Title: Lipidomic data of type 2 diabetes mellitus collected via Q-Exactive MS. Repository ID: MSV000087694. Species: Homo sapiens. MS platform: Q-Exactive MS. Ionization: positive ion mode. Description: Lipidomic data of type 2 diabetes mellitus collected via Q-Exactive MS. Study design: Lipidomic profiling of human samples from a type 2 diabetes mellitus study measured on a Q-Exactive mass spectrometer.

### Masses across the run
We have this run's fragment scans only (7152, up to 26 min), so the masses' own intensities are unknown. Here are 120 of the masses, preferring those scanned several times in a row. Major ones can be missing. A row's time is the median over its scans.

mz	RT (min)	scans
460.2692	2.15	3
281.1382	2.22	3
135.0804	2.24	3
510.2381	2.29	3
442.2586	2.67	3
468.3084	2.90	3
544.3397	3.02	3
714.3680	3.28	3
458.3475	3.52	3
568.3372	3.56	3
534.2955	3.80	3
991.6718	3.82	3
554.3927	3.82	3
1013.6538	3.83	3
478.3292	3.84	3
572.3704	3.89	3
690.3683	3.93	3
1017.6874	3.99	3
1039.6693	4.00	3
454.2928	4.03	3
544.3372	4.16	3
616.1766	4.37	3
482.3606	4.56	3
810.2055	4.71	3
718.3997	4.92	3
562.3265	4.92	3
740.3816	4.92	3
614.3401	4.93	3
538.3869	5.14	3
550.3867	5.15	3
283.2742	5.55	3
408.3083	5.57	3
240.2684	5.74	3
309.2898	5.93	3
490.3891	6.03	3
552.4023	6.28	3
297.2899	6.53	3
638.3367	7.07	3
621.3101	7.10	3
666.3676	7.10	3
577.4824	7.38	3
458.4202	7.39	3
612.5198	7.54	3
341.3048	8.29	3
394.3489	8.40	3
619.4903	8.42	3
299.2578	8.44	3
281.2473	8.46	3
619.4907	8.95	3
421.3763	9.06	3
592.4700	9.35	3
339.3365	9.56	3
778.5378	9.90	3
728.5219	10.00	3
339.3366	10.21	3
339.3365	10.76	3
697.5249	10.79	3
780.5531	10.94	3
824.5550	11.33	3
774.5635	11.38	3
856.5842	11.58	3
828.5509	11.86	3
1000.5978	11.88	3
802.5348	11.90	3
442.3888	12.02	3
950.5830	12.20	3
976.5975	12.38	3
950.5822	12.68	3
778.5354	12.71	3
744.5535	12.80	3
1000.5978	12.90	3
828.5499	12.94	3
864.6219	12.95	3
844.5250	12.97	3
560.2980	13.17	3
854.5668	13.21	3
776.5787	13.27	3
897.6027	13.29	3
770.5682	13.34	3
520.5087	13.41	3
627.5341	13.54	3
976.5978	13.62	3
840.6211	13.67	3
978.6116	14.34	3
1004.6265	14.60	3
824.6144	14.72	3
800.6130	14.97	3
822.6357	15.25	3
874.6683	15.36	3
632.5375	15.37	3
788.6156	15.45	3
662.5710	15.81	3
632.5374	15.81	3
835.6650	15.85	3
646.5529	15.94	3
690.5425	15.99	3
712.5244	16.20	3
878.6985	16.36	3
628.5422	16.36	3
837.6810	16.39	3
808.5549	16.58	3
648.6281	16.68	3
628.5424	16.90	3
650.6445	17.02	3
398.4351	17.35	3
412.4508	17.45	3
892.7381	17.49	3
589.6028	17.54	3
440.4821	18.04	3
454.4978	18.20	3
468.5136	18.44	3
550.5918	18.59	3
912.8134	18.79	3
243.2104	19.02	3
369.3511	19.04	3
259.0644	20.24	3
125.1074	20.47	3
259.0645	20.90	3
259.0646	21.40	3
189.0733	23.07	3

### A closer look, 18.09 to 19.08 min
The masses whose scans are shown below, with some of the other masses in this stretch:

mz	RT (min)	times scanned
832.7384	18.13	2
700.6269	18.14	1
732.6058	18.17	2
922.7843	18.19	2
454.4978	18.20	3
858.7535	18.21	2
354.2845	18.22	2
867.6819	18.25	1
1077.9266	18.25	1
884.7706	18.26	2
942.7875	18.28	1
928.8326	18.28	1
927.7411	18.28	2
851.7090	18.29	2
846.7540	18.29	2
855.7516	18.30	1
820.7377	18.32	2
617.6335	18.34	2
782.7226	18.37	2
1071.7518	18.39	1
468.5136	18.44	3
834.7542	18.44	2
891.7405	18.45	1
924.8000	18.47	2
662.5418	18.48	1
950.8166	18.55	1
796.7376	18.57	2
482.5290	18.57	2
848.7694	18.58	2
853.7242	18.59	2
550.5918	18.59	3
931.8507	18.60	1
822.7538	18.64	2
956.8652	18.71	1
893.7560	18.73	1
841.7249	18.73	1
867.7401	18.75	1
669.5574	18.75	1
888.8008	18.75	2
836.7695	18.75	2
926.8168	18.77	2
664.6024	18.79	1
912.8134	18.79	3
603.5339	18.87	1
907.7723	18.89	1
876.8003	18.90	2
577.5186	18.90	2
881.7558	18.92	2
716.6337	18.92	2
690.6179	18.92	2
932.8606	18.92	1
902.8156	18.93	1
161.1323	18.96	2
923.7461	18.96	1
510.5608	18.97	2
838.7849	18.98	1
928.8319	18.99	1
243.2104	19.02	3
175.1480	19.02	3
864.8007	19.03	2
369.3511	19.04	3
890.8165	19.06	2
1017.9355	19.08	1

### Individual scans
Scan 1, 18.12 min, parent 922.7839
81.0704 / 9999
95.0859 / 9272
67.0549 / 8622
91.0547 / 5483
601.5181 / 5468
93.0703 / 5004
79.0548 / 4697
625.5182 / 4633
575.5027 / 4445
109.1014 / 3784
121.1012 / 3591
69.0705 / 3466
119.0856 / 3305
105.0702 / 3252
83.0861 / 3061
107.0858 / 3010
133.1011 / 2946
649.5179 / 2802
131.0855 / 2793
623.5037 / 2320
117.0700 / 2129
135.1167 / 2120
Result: [M+NH4]+ of TG 56:7, C59H100O6 (rule-based lipid annotation).
Assigned peaks: 623.5037 C41H67O4+; 135.1167 C10H15+; 133.1011 C10H13+; 131.0855 C10H11+; 121.1012 C9H13+; 119.0856 C9H11+; 117.0700 C9H9+; 109.1014 C8H13+; 107.0858 C8H11+; 105.0702 C8H9+; 95.0859 C7H11+; 93.0703 C7H9+; 91.0547 C7H7+; 83.0861 C6H11+; 81.0704 C6H9+; 79.0548 C6H7+; 69.0705 C5H9+; 67.0549 C5H7+

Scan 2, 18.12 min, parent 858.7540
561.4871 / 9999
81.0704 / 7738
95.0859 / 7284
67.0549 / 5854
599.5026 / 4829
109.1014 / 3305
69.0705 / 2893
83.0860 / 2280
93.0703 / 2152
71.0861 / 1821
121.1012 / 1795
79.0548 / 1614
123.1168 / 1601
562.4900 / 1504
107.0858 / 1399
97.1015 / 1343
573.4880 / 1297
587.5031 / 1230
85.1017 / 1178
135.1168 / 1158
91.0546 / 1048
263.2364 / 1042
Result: triacylglycerol; TG 51:4; C54H96O6; [M+NH4]+.
Assigned peaks: 587.5031 C38H67O4+; 573.4880 C37H65O4+; 135.1168 C10H15+; 123.1168 C9H15+; 121.1012 C9H13+; 109.1014 C8H13+; 107.0858 C8H11+; 97.1015 C7H13+; 95.0859 C7H11+; 93.0703 C7H9+; 91.0546 C7H7+; 85.1017 C6H13+; 83.0860 C6H11+; 81.0704 C6H9+; 79.0548 C6H7+; 71.0861 C5H11+; 69.0705 C5H9+; 67.0549 C5H7+

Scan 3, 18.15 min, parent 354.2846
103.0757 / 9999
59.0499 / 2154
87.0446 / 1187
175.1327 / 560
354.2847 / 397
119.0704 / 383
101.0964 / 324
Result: Likely formula C17H36O6 ([M+NH4]+, ion C17H40NO6+).
Possible structures for C17H36O6 [M+NH4]+ (probability): CCCCOCCOCCOCOCCOCCOCCCC 0.42; none of these 0.58
Assigned peaks: 354.2847 C17H40NO6+ precursor; 175.1327 C9H19O3+; 103.0757 C5H11O2+; 87.0446 C4H7O2+; 59.0499 C3H7O+

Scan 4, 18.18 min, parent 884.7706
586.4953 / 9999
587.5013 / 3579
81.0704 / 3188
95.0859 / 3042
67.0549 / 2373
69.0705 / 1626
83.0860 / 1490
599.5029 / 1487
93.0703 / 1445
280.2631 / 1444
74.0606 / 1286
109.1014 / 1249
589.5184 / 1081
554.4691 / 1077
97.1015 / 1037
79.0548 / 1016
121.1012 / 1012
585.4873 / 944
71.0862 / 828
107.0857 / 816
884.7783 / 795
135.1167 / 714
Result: Tentative composition C56H102NO6+.
Assigned peaks: 884.7783 C56H102NO6+ precursor; 599.5029 C39H67O4+; 589.5184 C38H69O4+; 586.4953 C38H66O4+•; 585.4873 C38H65O4+; 554.4691 C37H62O3+•; 135.1167 C10H15+; 121.1012 C9H13+; 109.1014 C8H13+; 107.0857 C8H11+; 97.1015 C7H13+; 95.0859 C7H11+; 93.0703 C7H9+; 83.0860 C6H11+; 81.0704 C6H9+; 79.0548 C6H7+; 71.0862 C5H11+; 69.0705 C5H9+; 67.0549 C5H7+

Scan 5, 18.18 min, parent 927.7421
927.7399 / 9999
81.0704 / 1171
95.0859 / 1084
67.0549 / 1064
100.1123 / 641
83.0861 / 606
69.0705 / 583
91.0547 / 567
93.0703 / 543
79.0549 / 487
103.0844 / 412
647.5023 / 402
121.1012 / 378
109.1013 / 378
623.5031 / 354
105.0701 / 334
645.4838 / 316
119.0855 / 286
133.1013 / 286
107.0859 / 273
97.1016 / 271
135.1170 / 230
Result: Likely formula C59H100O6 ([M+Na]+, ion C59H100NaO6+).
Assigned peaks: 927.7399 C59H100NaO6+ precursor; 647.5023 C41H68NaO4+; 135.1170 C10H15+; 133.1013 C10H13+; 121.1012 C9H13+; 119.0855 C9H11+; 109.1013 C8H13+; 107.0859 C8H11+; 105.0701 C8H9+; 97.1016 C7H13+; 95.0859 C7H11+; 93.0703 C7H9+; 91.0547 C7H7+; 83.0861 C6H11+; 81.0704 C6H9+; 79.0549 C6H7+; 69.0705 C5H9+; 67.0549 C5H7+

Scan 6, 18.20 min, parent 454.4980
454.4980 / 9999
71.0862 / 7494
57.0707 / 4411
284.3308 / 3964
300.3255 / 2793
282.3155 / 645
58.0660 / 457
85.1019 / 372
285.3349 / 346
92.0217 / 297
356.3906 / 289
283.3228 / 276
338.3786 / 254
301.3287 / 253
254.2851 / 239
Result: Ion formula C30H64NO+; adduct and structure open.
Assigned peaks: 454.4980 C30H64NO+ precursor; 282.3155 C19H40N+; 85.1019 C6H13+; 71.0862 C5H11+; 58.0660 C3H8N+; 57.0707 C4H9+

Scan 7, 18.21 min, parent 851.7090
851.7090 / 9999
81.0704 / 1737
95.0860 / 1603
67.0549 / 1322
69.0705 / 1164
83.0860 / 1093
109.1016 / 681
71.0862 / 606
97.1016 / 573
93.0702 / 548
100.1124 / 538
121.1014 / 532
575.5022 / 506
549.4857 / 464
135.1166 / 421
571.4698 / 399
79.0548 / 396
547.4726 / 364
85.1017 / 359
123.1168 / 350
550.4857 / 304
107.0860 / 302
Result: Likely formula C53H96O6 ([M+Na]+, ion C53H96NaO6+).
Assigned peaks: 851.7090 C53H96NaO6+ precursor; 575.5022 C35H68NaO4+; 571.4698 C35H64NaO4+; 549.4857 C33H66NaO4+; 135.1166 C10H15+; 123.1168 C9H15+; 121.1014 C9H13+; 109.1016 C8H13+; 107.0860 C8H11+; 97.1016 C7H13+; 95.0860 C7H11+; 93.0702 C7H9+; 85.1017 C6H13+; 83.0860 C6H11+; 81.0704 C6H9+; 79.0548 C6H7+; 71.0862 C5H11+; 69.0705 C5H9+; 67.0549 C5H7+

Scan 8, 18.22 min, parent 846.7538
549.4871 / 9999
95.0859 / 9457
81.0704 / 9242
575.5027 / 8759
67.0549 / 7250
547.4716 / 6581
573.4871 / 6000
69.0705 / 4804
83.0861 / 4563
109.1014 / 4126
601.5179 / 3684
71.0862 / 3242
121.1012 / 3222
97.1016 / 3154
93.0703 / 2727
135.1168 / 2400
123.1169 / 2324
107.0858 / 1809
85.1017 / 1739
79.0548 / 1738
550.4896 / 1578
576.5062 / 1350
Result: Elutes with scan 7, and together they fit one molecule, C53H96O6, as [M+Na]+ there and [M+NH4]+ here. [M+NH4]+ of TG 50:3, C53H96O6 (rule-based lipid annotation).
Assigned peaks: 547.4716 C35H63O4+; 135.1168 C10H15+; 123.1169 C9H15+; 121.1012 C9H13+; 109.1014 C8H13+; 107.0858 C8H11+; 97.1016 C7H13+; 95.0859 C7H11+; 93.0703 C7H9+; 85.1017 C6H13+; 83.0861 C6H11+; 81.0704 C6H9+; 79.0548 C6H7+; 71.0862 C5H11+; 69.0705 C5H9+; 67.0549 C5H7+

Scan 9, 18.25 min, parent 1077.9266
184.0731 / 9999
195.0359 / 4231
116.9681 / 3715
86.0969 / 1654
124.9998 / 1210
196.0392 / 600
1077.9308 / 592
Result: Tentative composition C65H126N2O7P+.
Assigned peaks: 1077.9308 C65H126N2O7P+ precursor; 184.0731 C5H15NO4P+; 124.9998 C2H6O4P+; 86.0969 C5H12N+

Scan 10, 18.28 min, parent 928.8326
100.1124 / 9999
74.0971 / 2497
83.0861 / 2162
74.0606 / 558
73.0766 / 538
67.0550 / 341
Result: Tentative composition C59H110NO6+.
Assigned peaks: 83.0861 C6H11+

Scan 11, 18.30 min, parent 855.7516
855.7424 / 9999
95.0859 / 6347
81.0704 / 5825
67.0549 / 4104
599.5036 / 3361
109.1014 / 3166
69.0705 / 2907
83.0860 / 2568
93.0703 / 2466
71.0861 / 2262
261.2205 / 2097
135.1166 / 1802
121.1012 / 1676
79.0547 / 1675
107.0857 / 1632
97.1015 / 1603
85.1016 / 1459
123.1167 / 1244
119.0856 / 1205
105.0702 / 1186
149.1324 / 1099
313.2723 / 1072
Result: By mass alone: 149.1324 C11H17+, 135.1166 C10H15+, 123.1167 C9H15+, 121.1012 C9H13+, 119.0856 C9H11+, 109.1014 C8H13+, 107.0857 C8H11+, 105.0702 C8H9+, 97.1015 C7H13+, 95.0859 C7H11+, 93.0703 C7H9+, 85.1016 C6H13+, 83.0860 C6H11+, 81.0704 C6H9+, 79.0547 C6H7+, 71.0861 C5H11+, 69.0705 C5H9+, 67.0549 C5H7+. Formula: undetermined. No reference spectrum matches.

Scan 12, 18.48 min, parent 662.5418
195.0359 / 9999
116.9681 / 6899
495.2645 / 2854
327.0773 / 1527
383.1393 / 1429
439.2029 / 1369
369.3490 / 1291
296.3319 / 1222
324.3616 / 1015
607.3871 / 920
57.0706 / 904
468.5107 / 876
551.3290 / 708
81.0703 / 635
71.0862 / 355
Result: By mass alone: 81.0703 C6H9+, 57.0706 C4H9+. Formula: undetermined. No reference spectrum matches.

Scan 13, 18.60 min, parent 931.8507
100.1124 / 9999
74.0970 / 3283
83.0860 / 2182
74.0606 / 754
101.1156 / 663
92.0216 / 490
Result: Tentative composition C59H112NO6+. The selected precursor is its M+1 isotope peak.

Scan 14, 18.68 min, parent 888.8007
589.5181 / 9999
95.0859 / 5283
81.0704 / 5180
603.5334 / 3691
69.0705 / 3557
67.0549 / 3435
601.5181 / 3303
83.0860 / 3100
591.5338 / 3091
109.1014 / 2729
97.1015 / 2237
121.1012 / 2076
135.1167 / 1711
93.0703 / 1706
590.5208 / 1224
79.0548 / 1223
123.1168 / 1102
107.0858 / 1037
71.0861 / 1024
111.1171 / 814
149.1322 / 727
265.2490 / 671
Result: [M+NH4]+ of TG 53:3, C56H102O6 (rule-based lipid annotation).
Assigned peaks: 149.1322 C11H17+; 135.1167 C10H15+; 123.1168 C9H15+; 121.1012 C9H13+; 111.1171 C8H15+; 109.1014 C8H13+; 107.0858 C8H11+; 97.1015 C7H13+; 95.0859 C7H11+; 93.0703 C7H9+; 83.0860 C6H11+; 81.0704 C6H9+; 79.0548 C6H7+; 71.0861 C5H11+; 69.0705 C5H9+; 67.0549 C5H7+

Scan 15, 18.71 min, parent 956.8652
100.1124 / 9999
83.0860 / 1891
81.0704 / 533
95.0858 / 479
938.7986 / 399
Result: By mass alone: 100.1124 C6H14N+, 83.0860 C6H11+, 81.0704 C6H9+. Formula: undetermined. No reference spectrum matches.

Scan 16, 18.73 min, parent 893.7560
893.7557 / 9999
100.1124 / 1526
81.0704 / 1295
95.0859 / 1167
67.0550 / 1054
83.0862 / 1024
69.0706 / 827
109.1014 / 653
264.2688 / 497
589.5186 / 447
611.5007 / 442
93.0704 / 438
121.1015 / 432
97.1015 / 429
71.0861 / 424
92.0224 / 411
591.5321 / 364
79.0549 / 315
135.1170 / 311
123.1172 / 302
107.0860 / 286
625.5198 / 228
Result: Elutes with scan 14, and together they fit one molecule, C56H102O6, as [M+NH4]+ there and [M+Na]+ here. So this ion is probably C56H102NaO6+.
Assigned peaks: 893.7557 C56H102NaO6+ precursor; 611.5007 C38H68NaO4+; 591.5321 C36H72NaO4+; 135.1170 C10H15+; 123.1172 C9H15+; 121.1015 C9H13+; 109.1014 C8H13+; 107.0860 C8H11+; 97.1015 C7H13+; 95.0859 C7H11+; 93.0704 C7H9+; 83.0862 C6H11+; 81.0704 C6H9+; 79.0549 C6H7+; 71.0861 C5H11+; 69.0706 C5H9+; 67.0550 C5H7+

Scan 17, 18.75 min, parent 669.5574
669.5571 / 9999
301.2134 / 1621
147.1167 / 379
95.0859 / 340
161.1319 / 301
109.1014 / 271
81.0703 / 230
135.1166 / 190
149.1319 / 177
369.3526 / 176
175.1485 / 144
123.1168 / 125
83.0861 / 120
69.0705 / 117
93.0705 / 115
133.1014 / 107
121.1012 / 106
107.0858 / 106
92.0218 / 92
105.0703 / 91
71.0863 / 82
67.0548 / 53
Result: Ion formula C45H74NaO2+; adduct and structure open.
Assigned peaks: 669.5571 C45H74NaO2+ precursor; 369.3526 C27H45+; 175.1485 C13H19+; 161.1319 C12H17+; 149.1319 C11H17+; 147.1167 C11H15+; 135.1166 C10H15+; 133.1014 C10H13+; 123.1168 C9H15+; 121.1012 C9H13+; 109.1014 C8H13+; 107.0858 C8H11+; 105.0703 C8H9+; 95.0859 C7H11+; 93.0705 C7H9+; 83.0861 C6H11+; 81.0703 C6H9+; 71.0863 C5H11+; 69.0705 C5H9+

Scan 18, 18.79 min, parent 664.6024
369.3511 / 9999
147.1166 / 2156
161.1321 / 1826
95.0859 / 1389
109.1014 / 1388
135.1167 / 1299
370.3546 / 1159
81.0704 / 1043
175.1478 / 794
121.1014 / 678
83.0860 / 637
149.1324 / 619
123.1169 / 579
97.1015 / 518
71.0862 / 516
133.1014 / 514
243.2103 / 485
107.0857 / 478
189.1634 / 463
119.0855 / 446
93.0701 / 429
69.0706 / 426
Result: Level 3: CE 18:3 | C45H74O2 | [M+NH4]+.
Assigned peaks: 189.1634 C14H21+; 175.1478 C13H19+; 161.1321 C12H17+; 149.1324 C11H17+; 147.1166 C11H15+; 135.1167 C10H15+; 133.1014 C10H13+; 123.1169 C9H15+; 121.1014 C9H13+; 119.0855 C9H11+; 109.1014 C8H13+; 107.0857 C8H11+; 97.1015 C7H13+; 95.0859 C7H11+; 93.0701 C7H9+; 83.0860 C6H11+; 81.0704 C6H9+; 71.0862 C5H11+; 69.0706 C5H9+

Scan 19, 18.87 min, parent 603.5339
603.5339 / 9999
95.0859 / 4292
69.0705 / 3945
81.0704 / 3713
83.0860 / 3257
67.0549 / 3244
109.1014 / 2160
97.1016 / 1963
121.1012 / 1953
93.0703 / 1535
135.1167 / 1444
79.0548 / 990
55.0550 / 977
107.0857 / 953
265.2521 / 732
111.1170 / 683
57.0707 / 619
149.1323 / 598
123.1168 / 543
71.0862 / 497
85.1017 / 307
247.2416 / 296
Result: Ion formula C39H71O4+; adduct and structure open.
Assigned peaks: 603.5339 C39H71O4+ precursor; 149.1323 C11H17+; 135.1167 C10H15+; 123.1168 C9H15+; 121.1012 C9H13+; 111.1170 C8H15+; 109.1014 C8H13+; 107.0857 C8H11+; 97.1016 C7H13+; 95.0859 C7H11+; 93.0703 C7H9+; 85.1017 C6H13+; 83.0860 C6H11+; 81.0704 C6H9+; 79.0548 C6H7+; 71.0862 C5H11+; 69.0705 C5H9+; 67.0549 C5H7+; 57.0707 C4H9+; 55.0550 C4H7+

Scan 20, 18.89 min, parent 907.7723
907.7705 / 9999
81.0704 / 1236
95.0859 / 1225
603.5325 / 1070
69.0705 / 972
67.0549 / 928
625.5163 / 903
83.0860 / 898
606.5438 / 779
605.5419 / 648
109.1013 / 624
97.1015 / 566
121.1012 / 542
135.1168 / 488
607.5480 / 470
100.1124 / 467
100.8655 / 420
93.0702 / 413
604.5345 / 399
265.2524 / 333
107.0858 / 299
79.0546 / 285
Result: Tentative composition C57H104NaO6+.
Assigned peaks: 907.7705 C57H104NaO6+ precursor; 625.5163 C39H70NaO4+; 607.5480 C42H71O2+; 603.5325 C37H72NaO4+; 265.2524 C18H33O+; 135.1168 C10H15+; 121.1012 C9H13+; 109.1013 C8H13+; 107.0858 C8H11+; 97.1015 C7H13+; 95.0859 C7H11+; 93.0702 C7H9+; 83.0860 C6H11+; 81.0704 C6H9+; 79.0546 C6H7+; 69.0705 C5H9+; 67.0549 C5H7+

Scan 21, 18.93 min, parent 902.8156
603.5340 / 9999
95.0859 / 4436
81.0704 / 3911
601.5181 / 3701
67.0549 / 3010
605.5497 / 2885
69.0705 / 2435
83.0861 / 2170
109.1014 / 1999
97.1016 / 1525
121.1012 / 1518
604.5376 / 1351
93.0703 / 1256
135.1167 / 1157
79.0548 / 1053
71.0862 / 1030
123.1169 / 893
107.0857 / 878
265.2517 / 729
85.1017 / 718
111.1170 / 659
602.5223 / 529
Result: Lipid: TG 54:3 (C57H104O6, [M+NH4]+).
Assigned peaks: 605.5497 C39H73O4+; 135.1167 C10H15+; 123.1169 C9H15+; 121.1012 C9H13+; 111.1170 C8H15+; 109.1014 C8H13+; 107.0857 C8H11+; 97.1016 C7H13+; 95.0859 C7H11+; 93.0703 C7H9+; 85.1017 C6H13+; 83.0861 C6H11+; 81.0704 C6H9+; 79.0548 C6H7+; 71.0862 C5H11+; 69.0705 C5H9+; 67.0549 C5H7+

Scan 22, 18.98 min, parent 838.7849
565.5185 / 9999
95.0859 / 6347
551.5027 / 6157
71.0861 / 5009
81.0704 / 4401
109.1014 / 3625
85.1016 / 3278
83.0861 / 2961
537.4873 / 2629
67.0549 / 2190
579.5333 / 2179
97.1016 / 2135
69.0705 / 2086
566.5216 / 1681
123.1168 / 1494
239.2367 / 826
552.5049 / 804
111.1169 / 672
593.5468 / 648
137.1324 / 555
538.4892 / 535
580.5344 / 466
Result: Level 3: TG 49:0 | C52H100O6 | [M+NH4]+. Sum composition; the individual chains are not resolved.
Assigned peaks: 565.5185 C36H69O4+; 537.4873 C34H65O4+; 239.2367 C16H31O+; 137.1324 C10H17+; 123.1168 C9H15+; 111.1169 C8H15+; 109.1014 C8H13+; 97.1016 C7H13+; 95.0859 C7H11+; 85.1016 C6H13+; 83.0861 C6H11+; 81.0704 C6H9+; 71.0861 C5H11+; 69.0705 C5H9+; 67.0549 C5H7+

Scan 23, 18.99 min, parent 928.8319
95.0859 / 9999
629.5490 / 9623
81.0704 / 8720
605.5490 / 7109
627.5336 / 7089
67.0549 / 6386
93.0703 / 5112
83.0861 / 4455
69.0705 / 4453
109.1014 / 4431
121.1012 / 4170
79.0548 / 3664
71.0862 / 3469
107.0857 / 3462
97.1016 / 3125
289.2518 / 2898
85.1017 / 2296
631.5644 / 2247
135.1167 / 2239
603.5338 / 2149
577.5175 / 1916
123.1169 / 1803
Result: Level 3: TG 56:4 | C59H106O6 | [M+NH4]+. Sum composition; the individual chains are not resolved.
Assigned peaks: 135.1167 C10H15+; 123.1169 C9H15+; 121.1012 C9H13+; 109.1014 C8H13+; 107.0857 C8H11+; 97.1016 C7H13+; 95.0859 C7H11+; 93.0703 C7H9+; 85.1017 C6H13+; 83.0861 C6H11+; 81.0704 C6H9+; 79.0548 C6H7+; 71.0862 C5H11+; 69.0705 C5H9+; 67.0549 C5H7+

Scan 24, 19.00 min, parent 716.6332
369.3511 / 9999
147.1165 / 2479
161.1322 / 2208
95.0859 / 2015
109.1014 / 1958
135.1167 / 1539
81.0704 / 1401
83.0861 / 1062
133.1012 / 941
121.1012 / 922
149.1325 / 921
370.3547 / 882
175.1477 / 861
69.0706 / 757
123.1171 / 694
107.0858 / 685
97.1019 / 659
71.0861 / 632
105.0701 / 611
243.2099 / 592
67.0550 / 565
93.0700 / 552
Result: [M+NH4]+ of CE 22:5, C49H78O2 (rule-based lipid annotation).
Assigned peaks: 175.1477 C13H19+; 161.1322 C12H17+; 149.1325 C11H17+; 147.1165 C11H15+; 135.1167 C10H15+; 133.1012 C10H13+; 123.1171 C9H15+; 121.1012 C9H13+; 109.1014 C8H13+; 107.0858 C8H11+; 105.0701 C8H9+; 97.1019 C7H13+; 95.0859 C7H11+; 93.0700 C7H9+; 83.0861 C6H11+; 81.0704 C6H9+; 71.0861 C5H11+; 69.0706 C5H9+; 67.0550 C5H7+

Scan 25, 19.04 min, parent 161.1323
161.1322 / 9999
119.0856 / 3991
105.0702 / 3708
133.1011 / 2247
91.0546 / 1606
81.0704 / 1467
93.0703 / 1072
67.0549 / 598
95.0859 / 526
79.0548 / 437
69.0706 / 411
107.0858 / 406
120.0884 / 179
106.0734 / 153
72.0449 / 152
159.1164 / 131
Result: Ion formula C12H17+; adduct and structure open.
Assigned peaks: 161.1322 C12H17+ precursor; 133.1011 C10H13+ (C2H4 lost); 119.0856 C9H11+ (C3H6 lost); 107.0858 C8H11+ (C4H6 lost); 105.0702 C8H9+ (C4H8 lost); 95.0859 C7H11+ (C5H6 lost); 93.0703 C7H9+ (C5H8 lost); 91.0546 C7H7+ (C5H10 lost); 81.0704 C6H9+ (C6H8 lost); 79.0548 C6H7+ (C6H10 lost); 69.0706 C5H9+ (C7H8 lost); 67.0549 C5H7+ (C7H10 lost)

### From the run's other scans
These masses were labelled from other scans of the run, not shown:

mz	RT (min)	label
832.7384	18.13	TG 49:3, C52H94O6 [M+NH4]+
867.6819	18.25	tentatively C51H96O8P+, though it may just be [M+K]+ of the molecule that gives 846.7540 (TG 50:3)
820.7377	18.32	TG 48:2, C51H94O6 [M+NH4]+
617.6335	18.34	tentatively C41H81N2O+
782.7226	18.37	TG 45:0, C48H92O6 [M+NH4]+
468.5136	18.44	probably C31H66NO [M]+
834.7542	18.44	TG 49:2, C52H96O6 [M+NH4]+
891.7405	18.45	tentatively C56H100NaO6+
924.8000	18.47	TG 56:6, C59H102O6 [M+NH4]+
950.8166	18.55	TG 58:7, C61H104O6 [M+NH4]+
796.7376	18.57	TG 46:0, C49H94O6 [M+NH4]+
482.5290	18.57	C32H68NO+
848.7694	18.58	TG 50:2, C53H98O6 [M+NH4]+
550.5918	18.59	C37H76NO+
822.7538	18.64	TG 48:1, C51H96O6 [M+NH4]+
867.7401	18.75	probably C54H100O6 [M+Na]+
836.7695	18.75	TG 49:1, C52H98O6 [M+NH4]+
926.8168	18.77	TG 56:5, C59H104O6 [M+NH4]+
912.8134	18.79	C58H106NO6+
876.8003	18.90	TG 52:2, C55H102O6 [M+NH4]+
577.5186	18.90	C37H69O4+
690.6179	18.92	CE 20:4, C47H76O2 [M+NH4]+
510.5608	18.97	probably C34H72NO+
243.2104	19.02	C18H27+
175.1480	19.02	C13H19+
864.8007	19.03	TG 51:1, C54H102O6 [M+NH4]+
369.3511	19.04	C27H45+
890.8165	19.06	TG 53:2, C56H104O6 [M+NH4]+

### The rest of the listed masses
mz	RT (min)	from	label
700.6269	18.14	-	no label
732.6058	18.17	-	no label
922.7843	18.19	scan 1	TG 56:7, C59H100O6 [M+NH4]+
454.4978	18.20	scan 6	C30H64NO+
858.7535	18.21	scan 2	TG 51:4, C54H96O6 [M+NH4]+
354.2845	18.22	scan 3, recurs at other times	probably C17H36O6 [M+NH4]+ (perhaps background, or a peak's tail)
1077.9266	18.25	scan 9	tentatively C65H126N2O7P+
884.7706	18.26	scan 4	tentatively C56H102NO6+
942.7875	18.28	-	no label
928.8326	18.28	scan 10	tentatively C59H110NO6+
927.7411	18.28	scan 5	probably C59H100O6 [M+Na]+
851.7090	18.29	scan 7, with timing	probably [M+Na]+ of the molecule that gives 846.7540 (TG 50:3)
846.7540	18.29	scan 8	TG 50:3, C53H96O6 [M+NH4]+
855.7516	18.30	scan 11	no label
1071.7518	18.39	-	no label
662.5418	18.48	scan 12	no label
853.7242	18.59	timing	probably [M+Na]+ of the molecule that gives 848.7694 (TG 50:2)
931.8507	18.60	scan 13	perhaps an isotope peak of C59H112NO6+
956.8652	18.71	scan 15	no label
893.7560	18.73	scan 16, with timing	probably [M+Na]+ of the molecule that gives 888.8008 (TG 53:3)
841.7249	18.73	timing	probably [M+Na]+ of the molecule that gives 836.7695 (TG 49:1)
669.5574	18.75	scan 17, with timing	probably [M+Na]+ of the molecule that gives 664.6024 (CE 18:3)
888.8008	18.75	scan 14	TG 53:3, C56H102O6 [M+NH4]+
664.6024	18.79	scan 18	CE 18:3, C45H74O2 [M+NH4]+
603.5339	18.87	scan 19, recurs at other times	C39H71O4+ (perhaps background, or a peak's tail)
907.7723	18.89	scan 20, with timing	probably [M+Na]+ of the molecule that gives 902.8156 (TG 54:3)
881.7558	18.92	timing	probably [M+Na]+ of the molecule that gives 876.8003 (TG 52:2)
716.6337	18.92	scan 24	CE 22:5, C49H78O2 [M+NH4]+
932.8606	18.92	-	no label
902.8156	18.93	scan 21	TG 54:3, C57H104O6 [M+NH4]+
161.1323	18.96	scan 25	C12H17+
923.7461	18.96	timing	probably [M+K]+ of the molecule that gives 902.8156 (TG 54:3)
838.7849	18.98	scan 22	TG 49:0, C52H100O6 [M+NH4]+
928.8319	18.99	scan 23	TG 56:4, C59H106O6 [M+NH4]+
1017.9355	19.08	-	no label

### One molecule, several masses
- At 18.29 min, 2 masses probably come from one molecule, TG 50:3 (C53H96O6): 846.7540 [M+NH4]+ and 851.7090 [M+Na]+.
- At 18.58 min, 2 masses probably come from one molecule, TG 50:2 (C53H98O6): 848.7694 [M+NH4]+ and 853.7242 [M+Na]+.
- At 18.75 min, 2 masses probably come from one molecule, TG 53:3 (C56H102O6): 888.8008 [M+NH4]+ and 893.7560 [M+Na]+.
- At 18.75 min, 2 masses probably come from one molecule, TG 49:1 (C52H98O6): 836.7695 [M+NH4]+ and 841.7249 [M+Na]+.
- At 18.79 min, 2 masses probably come from one molecule, CE 18:3 (C45H74O2): 664.6024 [M+NH4]+ and 669.5574 [M+Na]+.
- At 18.90 min, 2 masses probably come from one molecule, TG 52:2 (C55H102O6): 876.8003 [M+NH4]+ and 881.7558 [M+Na]+.
- At 18.93 min, 3 masses probably come from one molecule, TG 54:3 (C57H104O6): 902.8156 [M+NH4]+, 907.7723 [M+Na]+ and 923.7461 [M+K]+.